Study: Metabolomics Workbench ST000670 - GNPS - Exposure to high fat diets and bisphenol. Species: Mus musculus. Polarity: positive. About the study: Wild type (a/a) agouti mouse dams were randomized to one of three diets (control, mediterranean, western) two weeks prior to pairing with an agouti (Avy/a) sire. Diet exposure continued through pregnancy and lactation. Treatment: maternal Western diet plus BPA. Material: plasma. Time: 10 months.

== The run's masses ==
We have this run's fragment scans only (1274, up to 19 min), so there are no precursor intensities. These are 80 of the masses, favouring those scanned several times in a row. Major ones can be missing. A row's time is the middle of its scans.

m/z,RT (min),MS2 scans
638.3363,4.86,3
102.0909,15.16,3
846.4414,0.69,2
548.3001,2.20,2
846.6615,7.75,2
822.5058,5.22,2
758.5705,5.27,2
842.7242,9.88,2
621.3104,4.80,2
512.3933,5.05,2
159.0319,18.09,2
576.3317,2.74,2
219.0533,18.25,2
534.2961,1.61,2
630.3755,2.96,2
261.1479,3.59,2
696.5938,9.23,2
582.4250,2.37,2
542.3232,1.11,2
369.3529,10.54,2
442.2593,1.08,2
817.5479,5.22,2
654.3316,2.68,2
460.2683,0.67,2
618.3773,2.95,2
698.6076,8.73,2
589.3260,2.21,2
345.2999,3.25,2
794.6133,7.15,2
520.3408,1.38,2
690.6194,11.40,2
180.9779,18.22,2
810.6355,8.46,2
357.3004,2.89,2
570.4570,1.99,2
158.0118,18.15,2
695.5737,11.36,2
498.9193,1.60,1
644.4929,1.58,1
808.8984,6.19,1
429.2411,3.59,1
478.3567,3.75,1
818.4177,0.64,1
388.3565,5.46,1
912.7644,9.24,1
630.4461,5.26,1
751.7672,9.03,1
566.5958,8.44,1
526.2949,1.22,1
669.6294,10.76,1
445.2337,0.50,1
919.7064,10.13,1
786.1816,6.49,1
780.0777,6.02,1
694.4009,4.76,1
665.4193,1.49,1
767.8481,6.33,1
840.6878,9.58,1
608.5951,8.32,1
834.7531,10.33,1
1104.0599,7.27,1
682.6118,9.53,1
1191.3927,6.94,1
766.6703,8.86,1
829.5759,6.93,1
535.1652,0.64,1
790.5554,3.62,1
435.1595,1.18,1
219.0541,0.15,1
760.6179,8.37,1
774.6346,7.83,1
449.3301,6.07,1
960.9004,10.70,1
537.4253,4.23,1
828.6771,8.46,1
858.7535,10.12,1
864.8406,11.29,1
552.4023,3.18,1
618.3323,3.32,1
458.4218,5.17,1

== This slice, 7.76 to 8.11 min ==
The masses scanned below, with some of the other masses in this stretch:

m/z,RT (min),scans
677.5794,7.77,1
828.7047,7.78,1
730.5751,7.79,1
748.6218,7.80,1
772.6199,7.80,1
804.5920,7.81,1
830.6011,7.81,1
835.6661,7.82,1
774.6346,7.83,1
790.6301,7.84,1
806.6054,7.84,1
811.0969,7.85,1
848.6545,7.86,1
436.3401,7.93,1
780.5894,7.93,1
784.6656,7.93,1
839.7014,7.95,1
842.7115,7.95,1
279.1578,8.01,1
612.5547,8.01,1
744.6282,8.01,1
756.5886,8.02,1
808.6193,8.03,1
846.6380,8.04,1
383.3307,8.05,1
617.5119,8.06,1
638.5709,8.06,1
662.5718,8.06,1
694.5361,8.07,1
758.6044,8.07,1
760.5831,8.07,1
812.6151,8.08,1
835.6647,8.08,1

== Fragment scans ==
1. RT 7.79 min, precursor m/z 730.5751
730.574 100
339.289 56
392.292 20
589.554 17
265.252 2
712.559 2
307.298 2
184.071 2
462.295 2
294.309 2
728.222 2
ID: The ion is C41H81NO7P+. Confidence 1.00. Likely class: Glycerophospholipids.
Peaks: 730.574: C41H81NO7P+ (precursor); 712.559: C41H79NO6P+ (H2O lost); 589.554: C39H73O3+; 339.289: C21H39O3+; 307.298: C21H39O+; 265.252: C18H33O+

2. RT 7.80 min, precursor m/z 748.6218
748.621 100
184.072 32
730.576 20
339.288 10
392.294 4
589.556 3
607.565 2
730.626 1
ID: [M+H]+ of PC O-34:0, C42H86NO7P (rule-based lipid annotation).
Peaks: 748.621: C42H87NO7P+ (precursor); 607.565: C39H75O4+; 589.556: C39H73O3+; 339.288: C21H39O3+; 184.072: C5H15NO4P+

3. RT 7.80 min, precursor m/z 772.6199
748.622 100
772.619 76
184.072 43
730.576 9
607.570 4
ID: Ion formula probably C44H87NO7P+.

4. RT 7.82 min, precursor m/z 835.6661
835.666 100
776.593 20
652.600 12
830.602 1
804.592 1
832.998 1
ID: Lipid SM 42:2;O2 (C47H93N2O6P, [M+Na]+); chains and positions are not fixed. Confidence 0.95.
Peaks: 835.666: C47H93N2NaO6P+ (precursor); 776.593: C44H84NNaO6P+ (C3H9N lost)

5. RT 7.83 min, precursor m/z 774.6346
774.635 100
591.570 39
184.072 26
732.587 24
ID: Level 3: PC O-36:1 | C44H88NO7P | [M+H]+. Only the total of carbons and double bonds is known.
Peaks: 774.635: C44H89NO7P+ (precursor); 732.587: C41H83NO7P+ (C3H6 lost); 591.570: C39H75O3+; 184.072: C5H15NO4P+

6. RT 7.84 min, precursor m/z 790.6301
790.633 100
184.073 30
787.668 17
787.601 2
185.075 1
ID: Lipid: PC 36:0 (C44H88NO8P, [M+H]+).
Peaks: 790.633: C44H89NO8P+ (precursor); 184.073: C5H15NO4P+

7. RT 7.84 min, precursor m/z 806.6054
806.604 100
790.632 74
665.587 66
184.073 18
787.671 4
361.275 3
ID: The ion is C47H85NO7P+. Confidence 0.92.
Peaks: 806.604: C47H85NO7P+ (precursor); 665.587: C45H77O3+; 184.073: C5H15NO4P+

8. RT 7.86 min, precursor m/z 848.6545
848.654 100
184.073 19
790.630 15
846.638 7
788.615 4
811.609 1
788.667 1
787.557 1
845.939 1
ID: [M+H]+ of PC O-42:6, C50H90NO7P (rule-based lipid annotation).
Peaks: 848.654: C50H91NO7P+ (precursor); 184.073: C5H15NO4P+

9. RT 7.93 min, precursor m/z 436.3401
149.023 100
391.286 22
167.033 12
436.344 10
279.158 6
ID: C26H46NO4+; most likely C26H42O4 as [M+NH4]+. No structure assigned. Confidence 0.87. Likely class: Benzene and substituted derivatives. A better scan would help confirm this.
Peaks: 436.344: C26H46NO4+ (precursor); 391.286: C24H39O4+ (C2H7N lost); 279.158: C16H23O4+; 167.033: C8H7O4+; 149.023: C8H5O3+

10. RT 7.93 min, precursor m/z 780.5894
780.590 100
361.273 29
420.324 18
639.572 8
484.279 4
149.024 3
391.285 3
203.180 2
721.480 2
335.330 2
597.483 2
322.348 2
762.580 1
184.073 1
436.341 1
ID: C45H83NO7P+; most likely C45H82NO7P as [M+H]+. No structure assigned. Confidence 0.99. Likely class: Glycerophospholipids.
Peaks: 780.590: C45H83NO7P+ (precursor); 762.580: C45H81NO6P+ (H2O lost); 639.572: C43H75O3+; 484.279: C25H43NO6P+; 391.285: C24H39O4+; 361.273: C23H37O3+; 335.330: C23H43O+; 322.348: C22H44N+; 203.180: C15H23+; 149.024: C8H5O3+

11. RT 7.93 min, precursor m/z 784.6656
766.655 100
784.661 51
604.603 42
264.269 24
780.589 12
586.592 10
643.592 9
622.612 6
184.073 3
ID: C46H90NO8+; most likely C46H89NO8 as [M+H]+. No structure assigned. Confidence 1.00.
Peaks: 784.661: C46H90NO8+ (precursor); 766.655: C46H88NO7+ (H2O lost); 643.592: C39H79O6+; 622.612: C40H80NO3+; 604.603: C40H78NO2+; 586.592: C40H76NO+; 264.269: C18H34N+

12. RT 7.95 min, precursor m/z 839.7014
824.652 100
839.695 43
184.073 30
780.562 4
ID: Ion formula probably C49H96N2O6P+. A better scan would help confirm this.

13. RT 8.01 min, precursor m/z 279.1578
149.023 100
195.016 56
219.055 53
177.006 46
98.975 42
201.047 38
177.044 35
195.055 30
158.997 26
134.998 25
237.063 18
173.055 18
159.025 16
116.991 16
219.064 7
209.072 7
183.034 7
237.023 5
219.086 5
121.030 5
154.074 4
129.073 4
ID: C16H23O4+; most likely C16H22O4 as [M+H]+. No structure assigned. Much of the strong signal is not assigned to this ion.

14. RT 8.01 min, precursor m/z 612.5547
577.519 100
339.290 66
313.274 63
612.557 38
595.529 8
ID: Fragments are those of a diacylglycerol. Mass fits DG 16:0_18:1, C37H70O5, as [M+NH4]+.
Peaks: 612.557: C37H74NO5+ (precursor); 595.529: C37H71O5+ (NH3 lost); 577.519: C37H69O4+ (H2O + NH3 lost); 339.290: C21H39O3+; 313.274: C19H37O3+

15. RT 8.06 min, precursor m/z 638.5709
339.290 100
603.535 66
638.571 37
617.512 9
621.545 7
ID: The fragments point to diacylglycerol: DG 18:1_18:1, C39H72O5, [M+NH4]+.
Peaks: 638.571: C39H76NO5+ (precursor); 621.545: C39H73O5+ (NH3 lost); 603.535: C39H71O4+ (H2O + NH3 lost); 339.290: C21H39O3+

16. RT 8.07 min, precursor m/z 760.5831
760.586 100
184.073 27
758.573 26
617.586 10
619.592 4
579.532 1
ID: Level 3: PC 34:1 | C42H82NO8P | [M+H]+.
Peaks: 760.586: C42H83NO8P+ (precursor); 617.586: C41H77O3+; 579.532: C37H71O4+; 184.073: C5H15NO4P+

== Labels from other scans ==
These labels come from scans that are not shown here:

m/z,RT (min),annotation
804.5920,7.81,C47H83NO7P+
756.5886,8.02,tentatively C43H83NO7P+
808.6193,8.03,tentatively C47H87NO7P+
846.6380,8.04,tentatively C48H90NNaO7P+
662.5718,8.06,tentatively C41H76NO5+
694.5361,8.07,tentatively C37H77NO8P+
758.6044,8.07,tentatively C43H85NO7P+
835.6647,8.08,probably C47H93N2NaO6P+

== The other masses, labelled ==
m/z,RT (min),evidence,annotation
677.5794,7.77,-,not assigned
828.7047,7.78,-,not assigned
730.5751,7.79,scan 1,C41H81NO7P+
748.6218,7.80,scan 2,"PC O-34:0, C42H86NO7P [M+H]+"
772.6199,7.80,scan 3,tentatively C44H87NO7P+
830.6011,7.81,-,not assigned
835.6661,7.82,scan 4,"SM 42:2;O2, C47H93N2O6P [M+Na]+"
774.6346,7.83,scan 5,"PC O-36:1, C44H88NO7P [M+H]+"
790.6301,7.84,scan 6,"PC 36:0, C44H88NO8P [M+H]+"
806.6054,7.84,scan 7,C47H85NO7P+
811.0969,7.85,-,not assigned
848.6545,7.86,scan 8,"PC O-42:6, C50H90NO7P [M+H]+"
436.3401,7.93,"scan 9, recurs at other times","probably C26H42O4 [M+NH4]+ (perhaps background, or a peak's tail)"
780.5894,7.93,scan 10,probably C45H82NO7P [M+H]+
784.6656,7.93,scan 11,probably C46H89NO8 [M+H]+
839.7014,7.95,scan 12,tentatively C49H96N2O6P+
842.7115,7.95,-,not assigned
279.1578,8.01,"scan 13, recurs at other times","probably C16H22O4 [M+H]+ (the spectrum may be mixed) (perhaps background, or a peak's tail)"
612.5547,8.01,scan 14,"DG 16:0_18:1, C37H70O5 [M+NH4]+"
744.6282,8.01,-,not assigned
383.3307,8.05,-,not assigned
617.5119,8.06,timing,probably [M+Na]+ of the molecule that gives 612.5547 (DG 16:0_18:1)
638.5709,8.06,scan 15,"DG 18:1_18:1, C39H72O5 [M+NH4]+"
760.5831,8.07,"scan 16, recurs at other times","PC 34:1, C42H82NO8P [M+H]+ (perhaps background, or a peak's tail)"
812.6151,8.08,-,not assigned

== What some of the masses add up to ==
- At 8.01 min, 2 masses probably come from one molecule, DG 16:0_18:1 (C37H70O5): 612.5547 [M+NH4]+ and 617.5119 [M+Na]+.